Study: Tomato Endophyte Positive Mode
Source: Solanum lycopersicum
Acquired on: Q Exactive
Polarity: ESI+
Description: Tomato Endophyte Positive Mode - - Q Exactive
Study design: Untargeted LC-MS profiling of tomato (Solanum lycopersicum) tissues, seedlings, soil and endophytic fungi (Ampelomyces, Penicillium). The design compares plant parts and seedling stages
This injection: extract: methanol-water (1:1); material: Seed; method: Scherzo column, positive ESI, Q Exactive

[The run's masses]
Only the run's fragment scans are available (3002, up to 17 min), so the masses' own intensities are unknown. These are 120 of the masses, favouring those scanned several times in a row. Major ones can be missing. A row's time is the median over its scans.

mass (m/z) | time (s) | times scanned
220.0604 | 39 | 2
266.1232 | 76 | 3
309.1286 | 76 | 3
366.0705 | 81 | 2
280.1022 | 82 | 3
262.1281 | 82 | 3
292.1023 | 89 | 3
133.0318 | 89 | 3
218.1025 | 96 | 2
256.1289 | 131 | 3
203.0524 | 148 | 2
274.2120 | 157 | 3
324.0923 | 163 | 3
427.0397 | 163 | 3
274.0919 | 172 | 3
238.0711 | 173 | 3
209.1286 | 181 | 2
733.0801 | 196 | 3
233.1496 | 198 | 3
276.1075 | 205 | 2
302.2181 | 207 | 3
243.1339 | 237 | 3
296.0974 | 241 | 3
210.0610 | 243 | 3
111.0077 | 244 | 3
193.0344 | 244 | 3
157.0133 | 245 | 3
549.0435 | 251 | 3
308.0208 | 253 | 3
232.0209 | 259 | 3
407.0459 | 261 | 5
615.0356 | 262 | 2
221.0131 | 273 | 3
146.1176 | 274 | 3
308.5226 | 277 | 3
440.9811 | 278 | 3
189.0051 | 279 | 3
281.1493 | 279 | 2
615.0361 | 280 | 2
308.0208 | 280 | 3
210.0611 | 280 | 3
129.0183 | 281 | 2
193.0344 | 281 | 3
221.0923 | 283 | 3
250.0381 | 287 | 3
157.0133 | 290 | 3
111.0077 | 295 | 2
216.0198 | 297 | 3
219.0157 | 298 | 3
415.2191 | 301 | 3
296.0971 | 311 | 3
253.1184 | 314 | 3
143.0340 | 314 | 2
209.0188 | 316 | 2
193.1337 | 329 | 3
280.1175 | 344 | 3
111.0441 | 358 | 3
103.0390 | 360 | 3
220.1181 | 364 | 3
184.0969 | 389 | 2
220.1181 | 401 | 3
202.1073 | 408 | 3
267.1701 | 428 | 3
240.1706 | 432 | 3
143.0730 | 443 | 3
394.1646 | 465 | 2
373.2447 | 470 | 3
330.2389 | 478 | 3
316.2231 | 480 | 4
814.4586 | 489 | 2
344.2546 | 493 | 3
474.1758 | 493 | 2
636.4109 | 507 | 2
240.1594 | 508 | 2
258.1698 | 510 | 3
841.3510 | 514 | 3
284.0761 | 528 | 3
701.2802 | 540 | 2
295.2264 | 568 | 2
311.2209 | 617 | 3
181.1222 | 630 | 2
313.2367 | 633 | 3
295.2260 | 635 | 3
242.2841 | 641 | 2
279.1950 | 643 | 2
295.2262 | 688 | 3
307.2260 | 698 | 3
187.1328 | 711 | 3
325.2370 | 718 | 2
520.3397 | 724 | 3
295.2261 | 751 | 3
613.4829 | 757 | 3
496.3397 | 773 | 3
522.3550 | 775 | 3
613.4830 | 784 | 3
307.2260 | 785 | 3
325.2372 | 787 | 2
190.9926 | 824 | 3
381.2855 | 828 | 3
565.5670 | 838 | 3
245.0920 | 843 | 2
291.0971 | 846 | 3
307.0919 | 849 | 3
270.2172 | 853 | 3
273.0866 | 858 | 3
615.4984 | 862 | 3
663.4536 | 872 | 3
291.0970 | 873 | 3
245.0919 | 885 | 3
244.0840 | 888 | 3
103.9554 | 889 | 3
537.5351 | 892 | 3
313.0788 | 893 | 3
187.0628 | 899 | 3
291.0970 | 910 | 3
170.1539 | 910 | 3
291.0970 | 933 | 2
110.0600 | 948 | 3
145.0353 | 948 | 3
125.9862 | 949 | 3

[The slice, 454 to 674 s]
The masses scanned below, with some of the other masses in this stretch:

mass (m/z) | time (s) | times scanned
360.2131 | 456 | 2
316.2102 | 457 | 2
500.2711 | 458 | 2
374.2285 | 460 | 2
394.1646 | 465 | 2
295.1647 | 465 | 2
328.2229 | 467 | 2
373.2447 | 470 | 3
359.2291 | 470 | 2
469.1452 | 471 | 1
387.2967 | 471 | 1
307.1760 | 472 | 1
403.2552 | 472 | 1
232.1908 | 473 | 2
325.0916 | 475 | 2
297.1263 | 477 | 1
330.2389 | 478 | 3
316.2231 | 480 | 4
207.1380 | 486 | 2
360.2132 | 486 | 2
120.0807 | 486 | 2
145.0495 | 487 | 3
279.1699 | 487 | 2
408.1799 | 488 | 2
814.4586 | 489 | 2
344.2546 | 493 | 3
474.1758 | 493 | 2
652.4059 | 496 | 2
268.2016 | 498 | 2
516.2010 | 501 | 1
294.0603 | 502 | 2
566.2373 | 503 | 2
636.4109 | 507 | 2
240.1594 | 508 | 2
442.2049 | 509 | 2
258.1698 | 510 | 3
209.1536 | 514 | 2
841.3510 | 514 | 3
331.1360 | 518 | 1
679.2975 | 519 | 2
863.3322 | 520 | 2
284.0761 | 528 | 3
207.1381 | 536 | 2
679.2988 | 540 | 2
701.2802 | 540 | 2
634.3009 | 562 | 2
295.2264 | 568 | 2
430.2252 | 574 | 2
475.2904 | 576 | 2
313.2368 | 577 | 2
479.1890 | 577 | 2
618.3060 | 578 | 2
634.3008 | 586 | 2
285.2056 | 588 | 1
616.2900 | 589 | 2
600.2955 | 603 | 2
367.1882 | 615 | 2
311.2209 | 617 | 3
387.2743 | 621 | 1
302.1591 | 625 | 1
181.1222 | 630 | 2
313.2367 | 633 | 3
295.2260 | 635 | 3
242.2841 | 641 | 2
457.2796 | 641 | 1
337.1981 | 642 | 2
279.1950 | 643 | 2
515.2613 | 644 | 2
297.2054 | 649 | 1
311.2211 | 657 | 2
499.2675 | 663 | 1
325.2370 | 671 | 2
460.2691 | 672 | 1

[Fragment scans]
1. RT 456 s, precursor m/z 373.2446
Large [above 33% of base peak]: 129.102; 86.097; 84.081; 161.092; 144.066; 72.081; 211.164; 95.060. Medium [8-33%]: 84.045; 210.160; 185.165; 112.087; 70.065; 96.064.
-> Ion C17H33N4O5+, likely [M+H]+ of C17H32N4O5; structure open. Confidence 0.99.
Peak assignments: 70.065 C4H8N+; 72.081 C4H10N+; 84.045 C4H6NO+; 84.081 C5H10N+; 86.097 C5H12N+; 95.060 C5H7N2+; 112.087 C5H10N3+; 129.102 C6H13N2O+; 144.066 C6H10NO3+; 161.092 C6H13N2O3+; 185.165 C10H21N2O+; 210.160 C11H20N3O+

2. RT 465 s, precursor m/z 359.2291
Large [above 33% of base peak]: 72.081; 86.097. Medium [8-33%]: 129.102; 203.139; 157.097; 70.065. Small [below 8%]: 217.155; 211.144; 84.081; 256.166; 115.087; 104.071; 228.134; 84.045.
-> Ion C16H31N4O5+, likely [M+H]+ of C16H30N4O5; structure open. Confidence 0.94.
Peak assignments: 70.065 C4H8N+; 72.081 C4H10N+; 84.045 C4H6NO+; 84.081 C5H10N+; 86.097 C5H12N+; 104.071 C4H10NO2+; 115.087 C5H11N2O+; 129.102 C6H13N2O+; 157.097 C7H13N2O2+; 203.139 C9H19N2O3+; 211.144 C11H19N2O2+; 217.155 C10H21N2O3+; 228.134 C10H18N3O3+; 256.166 C12H22N3O3+

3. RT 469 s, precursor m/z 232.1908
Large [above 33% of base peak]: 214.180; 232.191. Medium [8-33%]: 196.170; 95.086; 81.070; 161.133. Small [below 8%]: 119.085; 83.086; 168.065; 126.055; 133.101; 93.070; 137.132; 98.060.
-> Ion C12H26NO3+, likely [M+H]+ of C12H25NO3; structure open. Confidence 0.93.
Possible structures for C12H25NO3 [M+H]+ (probability): 12-amino-3-hydroxydodecanoic acid, NCCCCCCCCCC(O)CC(=O)O: 21%; none of these: 79%
Peak assignments: 81.070 C6H9+; 83.086 C6H11+; 93.070 C7H9+; 95.086 C7H11+; 98.060 C5H8NO+; 119.085 C9H11+; 133.101 C10H13+; 137.132 C10H17+; 161.133 C12H17+; 196.170 C12H22NO+ (loss of 2 H2O); 214.180 C12H24NO2+ (loss of H2O); 232.191 C12H26NO3+ precursor

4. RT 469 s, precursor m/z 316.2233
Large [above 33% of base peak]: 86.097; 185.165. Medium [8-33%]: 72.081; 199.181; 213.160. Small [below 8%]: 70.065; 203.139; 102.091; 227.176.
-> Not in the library, but it fragments like H-Leu-Ile-OH (CCC(C)C(NC(=O)C(N)CC(C)C)C(=O)O) offset by +71.0371 = +C3H5NO. Formula C15H29N3O4, [M+H]+. The link is tentative.
Peak assignments: 70.065 C4H8N+; 72.081 C4H10N+; 86.097 C5H12N+; 185.165 C10H21N2O+; 199.181 C11H23N2O+; 203.139 C9H19N2O3+

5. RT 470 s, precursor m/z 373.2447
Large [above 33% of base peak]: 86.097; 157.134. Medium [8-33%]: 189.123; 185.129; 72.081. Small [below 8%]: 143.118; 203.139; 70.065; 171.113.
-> Ion C17H33N4O5+, likely [M+H]+ of C17H32N4O5; structure open. Confidence 0.96. Likely class: Polypeptides.
Possible structures for C17H32N4O5 [M+H]+ (probability): CCC(C)C(NC(=O)C(C)NC(=O)C(N)C(C)C)C(=O)NC(C)C(=O)O: 10%; CCC(C)C(NC(=O)C(NC(=O)C(C)N)C(C)C)C(=O)NC(C)C(=O)O: 6%; CCC(C)C(NC(=O)CN)C(=O)NC(CC(C)C)C(=O)NC(C)C(=O)O: 5%; none of these: 79%
Peak assignments: 70.065 C4H8N+; 72.081 C4H10N+; 86.097 C5H12N+; 143.118 C7H15N2O+; 157.134 C8H17N2O+; 185.129 C9H17N2O2+; 189.123 C8H17N2O3+; 203.139 C9H19N2O3+

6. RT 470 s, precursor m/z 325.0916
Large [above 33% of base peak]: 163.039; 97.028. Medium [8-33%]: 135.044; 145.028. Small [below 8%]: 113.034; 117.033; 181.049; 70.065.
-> The ion is C15H17O8+. Another ion of the same compound would help confirm this. Confidence 0.91.
Peak assignments: 97.028 C5H5O2+; 117.033 C8H5O+; 135.044 C8H7O2+; 145.028 C9H5O2+; 163.039 C9H7O3+

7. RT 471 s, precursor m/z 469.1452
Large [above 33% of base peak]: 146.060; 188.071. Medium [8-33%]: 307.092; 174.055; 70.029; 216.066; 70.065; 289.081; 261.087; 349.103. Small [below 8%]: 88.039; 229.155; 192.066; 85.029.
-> Ion C20H25N2O11+, likely [M+H]+ of C20H24N2O11; structure open. Confidence 1.00.
Possible structures for C20H24N2O11 [M+H]+ (probability): O=C(O)CC(NC(=O)CC1C(=O)N(C2OC(CO)C(O)C(O)C2O)c2ccccc21)C(=O)O: 19%; none of these: 81%
Peak assignments: 70.029 C3H4NO+; 70.065 C4H8N+; 85.029 C4H5O2+; 88.039 C3H6NO2+; 146.060 C9H8NO+; 174.055 C10H8NO2+; 188.071 C11H10NO2+; 192.066 C10H10NO3+; 216.066 C12H10NO3+; 261.087 C13H13N2O4+; 289.081 C14H13N2O5+; 307.092 C14H15N2O6+; 349.103 C16H17N2O7+

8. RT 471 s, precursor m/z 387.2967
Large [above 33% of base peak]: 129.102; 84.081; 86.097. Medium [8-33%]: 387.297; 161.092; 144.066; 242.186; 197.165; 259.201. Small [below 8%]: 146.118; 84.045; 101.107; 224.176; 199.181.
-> Ion C19H39N4O4+, likely [M+H]+ of C19H38N4O4; structure open. Confidence 0.99. Likely class: Polypeptides.
Peak assignments: 84.045 C4H6NO+; 84.081 C5H10N+; 86.097 C5H12N+; 101.107 C5H13N2+; 129.102 C6H13N2O+; 144.066 C6H10NO3+; 146.118 C7H16NO2+; 161.092 C6H13N2O3+; 197.165 C11H21N2O+; 199.181 C11H23N2O+; 224.176 C12H22N3O+; 242.186 C12H24N3O2+; 259.201 C13H27N2O3+; 387.297 C19H39N4O4+ precursor

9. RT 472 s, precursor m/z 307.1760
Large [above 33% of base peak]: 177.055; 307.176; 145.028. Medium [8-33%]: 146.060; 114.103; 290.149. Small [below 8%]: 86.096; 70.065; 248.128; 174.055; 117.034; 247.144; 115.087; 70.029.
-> [M+H]+ of C15H22N4O3: Feruloyl agmatine, COc1cc(C=CC(=O)NCCCCNC(=N)N)ccc1O, or an isomer much like it. Confidence 0.90.
Possible structures for C15H22N4O3 [M+H]+ (probability): Feruloyl agmatine, COc1cc(C=CC(=O)NCCCCNC(=N)N)ccc1O: 47%; COc1cc(C=CC(=O)NC(N)=NCCCCN)ccc1O: 4%; none of these: 49%
Peak assignments: 70.065 C4H8N+; 86.096 C5H12N+; 114.103 C5H12N3+; 117.034 C8H5O+; 145.028 C9H5O2+; 146.060 C9H8NO+; 174.055 C10H8NO2+; 177.055 C10H9O3+; 247.144 C14H19N2O2+ (loss of CH4N2O); 248.128 C14H18NO3+ (loss of CH5N3); 290.149 C15H20N3O3+ (loss of NH3); 307.176 C15H23N4O3+ precursor

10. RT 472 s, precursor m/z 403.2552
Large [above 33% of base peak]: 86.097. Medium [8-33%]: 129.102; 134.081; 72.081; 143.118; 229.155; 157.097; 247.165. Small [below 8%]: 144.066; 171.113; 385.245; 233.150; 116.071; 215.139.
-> Ion C18H35N4O6+, likely [M+H]+ of C18H34N4O6; structure open. Confidence 0.94.
Peak assignments: 72.081 C4H10N+; 86.097 C5H12N+; 116.071 C5H10NO2+; 129.102 C6H13N2O+; 134.081 C5H12NO3+; 143.118 C7H15N2O+; 144.066 C6H10NO3+; 157.097 C7H13N2O2+; 171.113 C8H15N2O2+; 229.155 C11H21N2O3+; 233.150 C10H21N2O4+; 247.165 C11H23N2O4+; 385.245 C18H33N4O5+ (loss of H2O)

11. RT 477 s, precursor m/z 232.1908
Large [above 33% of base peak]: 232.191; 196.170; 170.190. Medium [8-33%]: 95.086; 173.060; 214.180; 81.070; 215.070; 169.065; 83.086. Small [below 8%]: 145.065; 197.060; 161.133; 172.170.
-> Ion C12H26NO3+, likely [M+H]+ of C12H25NO3; structure open. Confidence 0.95.
Peak assignments: 81.070 C6H9+; 83.086 C6H11+; 95.086 C7H11+; 161.133 C12H17+; 170.190 C11H24N+ (loss of CH2O3); 172.170 C10H22NO+ (loss of C2H4O2); 196.170 C12H22NO+ (loss of 2 H2O); 214.180 C12H24NO2+ (loss of H2O); 232.191 C12H26NO3+ precursor

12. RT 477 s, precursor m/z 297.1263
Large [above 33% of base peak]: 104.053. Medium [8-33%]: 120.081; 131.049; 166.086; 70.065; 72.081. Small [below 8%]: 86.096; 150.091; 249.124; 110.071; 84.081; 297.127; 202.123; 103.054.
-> [M+H]+ of C14H20N2O3S; a weak lead is H-Met-Phe-OH, CSCCC(N)C(=O)NC(Cc1ccccc1)C(=O)O or something close to it. Confidence 0.68.
Peak assignments: 70.065 C4H8N+; 72.081 C4H10N+; 84.081 C5H10N+; 86.096 C5H12N+; 104.053 C4H10NS+; 120.081 C8H10N+; 131.049 C9H7O+; 150.091 C9H12NO+; 166.086 C9H12NO2+; 249.124 C13H17N2O3+ (loss of CH4S); 297.127 C14H21N2O3S+ precursor

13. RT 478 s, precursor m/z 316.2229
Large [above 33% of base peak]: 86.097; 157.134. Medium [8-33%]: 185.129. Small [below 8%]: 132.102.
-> Ion C15H30N3O4+, likely [M+H]+ of C15H29N3O4; structure open. Confidence 0.99.
Possible structures for C15H29N3O4 [M+H]+ (probability): Ala-Ile-Ile, CCC(C)C(NC(=O)C(NC(=O)C(C)N)C(C)CC)C(=O)O: 8%; Ala-Ile-Leu, CCC(C)C(NC(=O)C(C)N)C(=O)NC(CC(C)C)C(=O)O: 6%; Ala-Leu-Ile, CCC(C)C(NC(=O)C(CC(C)C)NC(=O)C(C)N)C(=O)O: 5%; Ala-Leu-Leu, CC(C)CC(NC(=O)C(CC(C)C)NC(=O)C(C)N)C(=O)O: 3%; none of these: 78%
Peak assignments: 86.097 C5H12N+; 132.102 C6H14NO2+; 157.134 C8H17N2O+; 185.129 C9H17N2O2+

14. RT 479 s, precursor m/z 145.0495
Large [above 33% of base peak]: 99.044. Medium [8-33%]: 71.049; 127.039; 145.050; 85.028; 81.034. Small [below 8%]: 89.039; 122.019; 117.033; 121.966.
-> The ion is C6H9O4+. Confidence 1.00.
Peak assignments: 71.049 C4H7O+ (loss of C2H2O3); 81.034 C5H5O+ (loss of CH2O2 + H2O); 85.028 C4H5O2+ (loss of C2H4O2); 99.044 C5H7O2+ (loss of CH2O2); 127.039 C6H7O3+ (loss of H2O); 145.050 C6H9O4+ precursor

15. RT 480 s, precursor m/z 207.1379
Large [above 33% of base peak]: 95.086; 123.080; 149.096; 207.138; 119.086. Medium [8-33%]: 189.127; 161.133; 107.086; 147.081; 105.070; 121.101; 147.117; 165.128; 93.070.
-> The ion is C13H19O2+. Confidence 1.00.
Possible structures for C13H18O2 [M+H]+ (probability): 4-Oxo-b-ionone, CC(=O)C=CC1=C(C)C(=O)CCC1(C)C: 8%; 3,5,5-trimethyl-4-[(E)-3-oxobut-1-enyl]cyclohex-2-en-1-one, CC(=O)C=CC1C(C)=CC(=O)CC1(C)C: 5%; none of these: 87%
Peak assignments: 93.070 C7H9+; 95.086 C7H11+; 105.070 C8H9+; 107.086 C8H11+; 119.086 C9H11+ (loss of C4H8O2); 121.101 C9H13+ (loss of C4H6O2); 123.080 C8H11O+ (loss of C5H8O); 147.081 C10H11O+ (loss of C3H8O); 147.117 C11H15+ (loss of C2H4O2); 149.096 C10H13O+ (loss of C3H6O); 161.133 C12H17+ (loss of CH2O2); 165.128 C11H17O+ (loss of C2H2O); 189.127 C13H17O+ (loss of H2O); 207.138 C13H19O2+ precursor

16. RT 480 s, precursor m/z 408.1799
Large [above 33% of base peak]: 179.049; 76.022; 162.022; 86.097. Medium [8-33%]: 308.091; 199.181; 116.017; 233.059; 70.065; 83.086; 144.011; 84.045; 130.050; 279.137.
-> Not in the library, but it fragments like a known compound (CCCCCCCCCC(=O)NC(CCC(=O)NC(CS)C(=O)NCC(=O)O)C(=O)O) offset by -54.0470 = -C4H6. So [M+H]+ of C16H29N3O7S. Treat the relationship as a lead only.
Peak assignments: 76.022 C2H6NS+; 83.086 C6H11+; 84.045 C4H6NO+; 116.017 C4H6NOS+; 130.050 C5H8NO3+; 144.011 C5H6NO2S+; 162.022 C5H8NO3S+; 233.059 C8H13N2O4S+; 279.137 C11H23N2O4S+; 308.091 C10H18N3O6S+

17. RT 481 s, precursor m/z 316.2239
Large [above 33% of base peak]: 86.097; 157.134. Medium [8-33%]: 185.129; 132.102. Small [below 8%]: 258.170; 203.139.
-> Ion C15H30N3O4+, likely [M+H]+ of C15H29N3O4; structure open. Confidence 1.00.
Possible structures for C15H29N3O4 [M+H]+ (probability): Leu-Ala-Leu, CC(C)CC(N)C(=O)NC(C)C(=O)NC(CC(C)C)C(=O)O: 13%; none of these: 87%
Peak assignments: 86.097 C5H12N+; 132.102 C6H14NO2+; 157.134 C8H17N2O+; 185.129 C9H17N2O2+; 203.139 C9H19N2O3+; 258.170 C13H24NO4+ (loss of C2H6N2)

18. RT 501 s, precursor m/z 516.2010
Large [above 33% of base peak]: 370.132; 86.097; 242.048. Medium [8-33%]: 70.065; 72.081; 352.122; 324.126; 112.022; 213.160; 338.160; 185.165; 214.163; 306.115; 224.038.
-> Formula candidates: C22H34N3O9S+, score 0.19. Low-mass fragments fit 86.097 C5H12N+, 72.081 C4H10N+, 70.065 C4H8N+.

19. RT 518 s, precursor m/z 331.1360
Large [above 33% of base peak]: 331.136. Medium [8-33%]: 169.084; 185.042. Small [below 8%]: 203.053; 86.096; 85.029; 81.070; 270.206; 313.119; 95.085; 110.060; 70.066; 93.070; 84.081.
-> Losses from the precursor: C6H10O5 to 169.084. Low-mass fragments fit 110.060 C6H8NO+, 95.085 C7H11+, 93.070 C7H9+, 86.096 C5H12N+, 85.029 C4H5O2+, 84.081 C5H10N+, 81.070 C6H9+, 70.066 C4H8N+.

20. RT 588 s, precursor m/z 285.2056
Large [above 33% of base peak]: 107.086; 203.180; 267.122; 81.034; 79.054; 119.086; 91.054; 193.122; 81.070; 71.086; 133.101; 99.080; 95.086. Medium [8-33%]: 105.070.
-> Ion C16H29O4+, likely [M+H]+ of C16H28O4; structure open. Confidence 0.78.
Peak assignments: 71.086 C5H11+; 79.054 C6H7+; 81.034 C5H5O+; 81.070 C6H9+; 91.054 C7H7+; 95.086 C7H11+; 99.080 C6H11O+; 105.070 C8H9+; 107.086 C8H11+; 119.086 C9H11+; 133.101 C10H13+; 203.180 C15H23+

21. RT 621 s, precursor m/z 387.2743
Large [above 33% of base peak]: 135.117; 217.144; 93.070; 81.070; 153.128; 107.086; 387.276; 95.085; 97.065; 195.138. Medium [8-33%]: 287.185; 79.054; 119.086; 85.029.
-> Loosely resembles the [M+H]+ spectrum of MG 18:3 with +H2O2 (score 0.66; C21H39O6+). Formula candidates: C21H39O6+, score 0.86. Top candidate: [M+H]+ of C21H38O6. Assuming C21H39O6+: fragment formulas: 287.185 C15H27O5+, 217.144 C11H21O4+, 195.138 C12H19O2+, 153.128 C10H17O+, 135.117 C10H15+, 119.086 C9H11+, 107.086 C8H11+, 97.065 C6H9O+, 95.085 C7H11+, 93.070 C7H9+, 85.029 C4H5O2+, 81.070 C6H9+, 79.054 C6H7+.

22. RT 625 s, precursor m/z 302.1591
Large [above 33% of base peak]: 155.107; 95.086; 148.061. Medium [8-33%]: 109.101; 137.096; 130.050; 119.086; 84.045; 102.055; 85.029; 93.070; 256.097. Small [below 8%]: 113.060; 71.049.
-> Ion C14H24NO6+, likely [M+H]+ of C14H23NO6; structure open. Confidence 0.92.
Peak assignments: 71.049 C4H7O+; 84.045 C4H6NO+; 85.029 C4H5O2+; 93.070 C7H9+; 95.086 C7H11+; 102.055 C4H8NO2+; 109.101 C8H13+; 113.060 C6H9O2+; 119.086 C9H11+; 130.050 C5H8NO3+; 137.096 C9H13O+; 148.061 C5H10NO4+; 155.107 C9H15O2+

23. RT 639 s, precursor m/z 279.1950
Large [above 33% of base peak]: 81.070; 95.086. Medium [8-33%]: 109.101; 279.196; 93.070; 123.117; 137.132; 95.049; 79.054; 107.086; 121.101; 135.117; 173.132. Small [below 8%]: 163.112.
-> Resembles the [M+H-H2O]+ spectrum of FA 17:2;O (m/z 265.2162); the precursor differs by +O -H2. That gives C17H27O3+. Likely change: CH2 oxidized to a carbonyl. Treat the relationship as a lead only.
Peak assignments: 79.054 C6H7+; 81.070 C6H9+; 93.070 C7H9+; 95.049 C6H7O+; 95.086 C7H11+; 107.086 C8H11+; 109.101 C8H13+; 121.101 C9H13+; 123.117 C9H15+; 135.117 C10H15+; 137.132 C10H17+; 163.112 C11H15O+; 173.132 C13H17+; 279.196 C17H27O3+ precursor

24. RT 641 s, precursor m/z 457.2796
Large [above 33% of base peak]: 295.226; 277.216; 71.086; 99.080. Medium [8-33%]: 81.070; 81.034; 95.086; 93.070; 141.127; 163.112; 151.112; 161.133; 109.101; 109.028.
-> The ion is C24H41O8+. Confidence 0.93.
Peak assignments: 71.086 C5H11+; 81.034 C5H5O+; 81.070 C6H9+; 93.070 C7H9+; 95.086 C7H11+; 99.080 C6H11O+; 109.028 C6H5O2+; 109.101 C8H13+; 141.127 C9H17O+; 151.112 C10H15O+; 161.133 C12H17+; 163.112 C11H15O+; 277.216 C18H29O2+; 295.226 C18H31O3+

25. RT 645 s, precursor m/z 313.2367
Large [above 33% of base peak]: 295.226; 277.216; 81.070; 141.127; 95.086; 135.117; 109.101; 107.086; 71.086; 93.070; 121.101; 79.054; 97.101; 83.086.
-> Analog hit: FA 18:2;O | [M+H]+ | delta +15.9949 | +O. Ion C18H33O4+, neutral C18H32O4. Suggests an extra oxygen (hydroxylated or oxidized form). Treat the relationship as a lead only.
Peak assignments: 71.086 C5H11+; 79.054 C6H7+; 81.070 C6H9+; 83.086 C6H11+; 93.070 C7H9+; 95.086 C7H11+; 97.101 C7H13+; 107.086 C8H11+; 109.101 C8H13+; 121.101 C9H13+; 135.117 C10H15+; 277.216 C18H29O2+ (loss of 2 H2O); 295.226 C18H31O3+ (loss of H2O)

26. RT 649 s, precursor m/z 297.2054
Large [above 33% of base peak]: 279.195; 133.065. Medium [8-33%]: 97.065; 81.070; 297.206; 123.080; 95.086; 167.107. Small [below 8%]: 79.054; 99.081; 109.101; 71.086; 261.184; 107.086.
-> The ion is C17H29O4+. Confidence 0.98.
Peak assignments: 71.086 C5H11+; 79.054 C6H7+; 81.070 C6H9+; 95.086 C7H11+; 97.065 C6H9O+; 99.081 C6H11O+; 107.086 C8H11+; 109.101 C8H13+; 123.080 C8H11O+; 133.065 C9H9O+; 167.107 C10H15O2+; 261.184 C17H25O2+ (loss of 2 H2O); 279.195 C17H27O3+ (loss of H2O); 297.206 C17H29O4+ precursor

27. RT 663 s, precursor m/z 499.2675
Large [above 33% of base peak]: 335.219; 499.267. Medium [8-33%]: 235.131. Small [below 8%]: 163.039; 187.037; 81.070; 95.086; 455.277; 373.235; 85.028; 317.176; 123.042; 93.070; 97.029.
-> Ion C27H40NaO7+, likely [M+Na]+ of C27H40O7; structure open. Confidence 0.91.
Peak assignments: 81.070 C6H9+; 95.086 C7H11+; 163.039 C9H7O3+; 187.037 C9H8NaO3+; 235.131 C12H20NaO3+; 335.219 C18H32NaO4+; 373.235 C21H34NaO4+; 455.277 C26H40NaO5+ (loss of CO2); 499.267 C27H40NaO7+ precursor

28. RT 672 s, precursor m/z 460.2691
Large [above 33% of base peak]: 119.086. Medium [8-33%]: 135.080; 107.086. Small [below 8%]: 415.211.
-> Precursor ion composition C26H38NO6+; no structure assigned.
Peak assignments: 107.086 C8H11+; 119.086 C9H11+; 135.080 C9H11O+; 415.211 C24H31O6+ (loss of C2H7N)

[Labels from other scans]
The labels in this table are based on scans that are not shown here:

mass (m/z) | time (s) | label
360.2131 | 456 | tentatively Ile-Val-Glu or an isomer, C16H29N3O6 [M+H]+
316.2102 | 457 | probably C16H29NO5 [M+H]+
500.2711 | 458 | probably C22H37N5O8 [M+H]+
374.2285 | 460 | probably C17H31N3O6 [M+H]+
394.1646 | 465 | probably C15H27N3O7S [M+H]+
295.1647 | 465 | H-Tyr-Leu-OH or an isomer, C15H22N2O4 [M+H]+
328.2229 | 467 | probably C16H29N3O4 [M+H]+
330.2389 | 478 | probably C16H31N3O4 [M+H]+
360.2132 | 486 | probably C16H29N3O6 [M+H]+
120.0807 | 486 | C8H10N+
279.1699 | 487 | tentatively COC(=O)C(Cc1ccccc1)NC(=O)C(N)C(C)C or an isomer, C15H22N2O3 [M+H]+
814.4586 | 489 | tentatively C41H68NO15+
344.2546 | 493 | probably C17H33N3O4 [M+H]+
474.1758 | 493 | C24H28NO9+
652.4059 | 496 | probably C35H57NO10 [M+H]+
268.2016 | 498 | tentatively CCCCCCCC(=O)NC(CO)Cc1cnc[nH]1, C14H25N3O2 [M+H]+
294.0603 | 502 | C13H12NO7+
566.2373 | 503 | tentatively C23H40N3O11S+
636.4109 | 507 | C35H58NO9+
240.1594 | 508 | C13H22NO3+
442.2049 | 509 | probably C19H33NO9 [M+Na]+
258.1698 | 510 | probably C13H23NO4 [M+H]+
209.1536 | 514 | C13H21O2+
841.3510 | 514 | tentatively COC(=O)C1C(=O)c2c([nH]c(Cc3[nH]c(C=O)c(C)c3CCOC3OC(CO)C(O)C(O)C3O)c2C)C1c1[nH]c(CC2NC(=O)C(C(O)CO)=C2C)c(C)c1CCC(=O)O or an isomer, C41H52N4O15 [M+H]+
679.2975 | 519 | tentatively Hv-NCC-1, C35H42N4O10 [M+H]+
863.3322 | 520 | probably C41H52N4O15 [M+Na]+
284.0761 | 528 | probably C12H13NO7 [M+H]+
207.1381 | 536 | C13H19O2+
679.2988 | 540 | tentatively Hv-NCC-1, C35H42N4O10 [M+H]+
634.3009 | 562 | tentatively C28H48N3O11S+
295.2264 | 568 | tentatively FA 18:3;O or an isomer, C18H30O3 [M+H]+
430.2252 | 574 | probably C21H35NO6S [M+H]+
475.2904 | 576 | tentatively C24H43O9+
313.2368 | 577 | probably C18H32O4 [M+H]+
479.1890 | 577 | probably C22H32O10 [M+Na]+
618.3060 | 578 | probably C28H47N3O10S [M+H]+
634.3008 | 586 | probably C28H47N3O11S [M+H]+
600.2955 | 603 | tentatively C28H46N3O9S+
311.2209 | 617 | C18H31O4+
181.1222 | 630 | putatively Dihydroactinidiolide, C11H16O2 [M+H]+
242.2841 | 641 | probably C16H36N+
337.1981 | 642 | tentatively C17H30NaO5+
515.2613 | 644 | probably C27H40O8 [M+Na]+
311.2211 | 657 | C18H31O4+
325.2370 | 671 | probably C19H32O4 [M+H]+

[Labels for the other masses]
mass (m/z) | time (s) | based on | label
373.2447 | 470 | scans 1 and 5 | probably C17H32N4O5 [M+H]+
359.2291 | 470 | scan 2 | probably C16H30N4O5 [M+H]+
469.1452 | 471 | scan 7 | probably C20H24N2O11 [M+H]+
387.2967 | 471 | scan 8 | probably C19H38N4O4 [M+H]+
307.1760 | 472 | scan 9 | Feruloyl agmatine or an isomer, C15H22N4O3 [M+H]+
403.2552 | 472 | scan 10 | probably C18H34N4O6 [M+H]+
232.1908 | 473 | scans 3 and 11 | probably C12H25NO3 [M+H]+
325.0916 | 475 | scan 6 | probably C15H17O8+
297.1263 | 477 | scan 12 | tentatively H-Met-Phe-OH or an isomer, C14H20N2O3S [M+H]+
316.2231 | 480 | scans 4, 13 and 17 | probably C15H29N3O4 [M+H]+
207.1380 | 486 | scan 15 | C13H19O2+
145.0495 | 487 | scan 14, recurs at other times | C6H9O4+ (perhaps background, or a peak's tail)
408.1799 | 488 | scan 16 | probably C16H29N3O7S [M+H]+
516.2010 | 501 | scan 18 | unknown
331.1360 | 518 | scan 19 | unknown
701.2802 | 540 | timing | probably [M+Na]+ of the molecule that gives 679.2988 (tentatively Hv-NCC-1)
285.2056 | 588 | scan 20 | probably C16H28O4 [M+H]+
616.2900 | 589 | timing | probably [M+H-H2O]+ of the molecule that gives 634.3008 (C28H47N3O11S)
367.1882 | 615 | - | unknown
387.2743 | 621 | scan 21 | unknown
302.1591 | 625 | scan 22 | probably C14H23NO6 [M+H]+
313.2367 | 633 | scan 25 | probably C18H32O4 [M+H]+
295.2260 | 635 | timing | probably [M+H-H2O]+ of the molecule that gives 313.2367 (C18H32O4)
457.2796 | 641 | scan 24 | C24H41O8+
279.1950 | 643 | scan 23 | C17H27O3+
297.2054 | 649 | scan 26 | C17H29O4+
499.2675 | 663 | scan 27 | probably C27H40O7 [M+Na]+
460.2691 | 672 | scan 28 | C26H38NO6+

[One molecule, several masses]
- At 540 s, 2 masses probably come from one molecule, tentatively Hv-NCC-1 (C35H42N4O10): 679.2988 [M+H]+ and 701.2802 [M+Na]+.
- At 586 s, 2 masses probably come from one molecule, C28H47N3O11S: 634.3008 [M+H]+ and 616.2900 [M+H-H2O]+.
- At 633 s, 2 masses probably come from one molecule, C18H32O4: 313.2367 [M+H]+ and 295.2260 [M+H-H2O]+.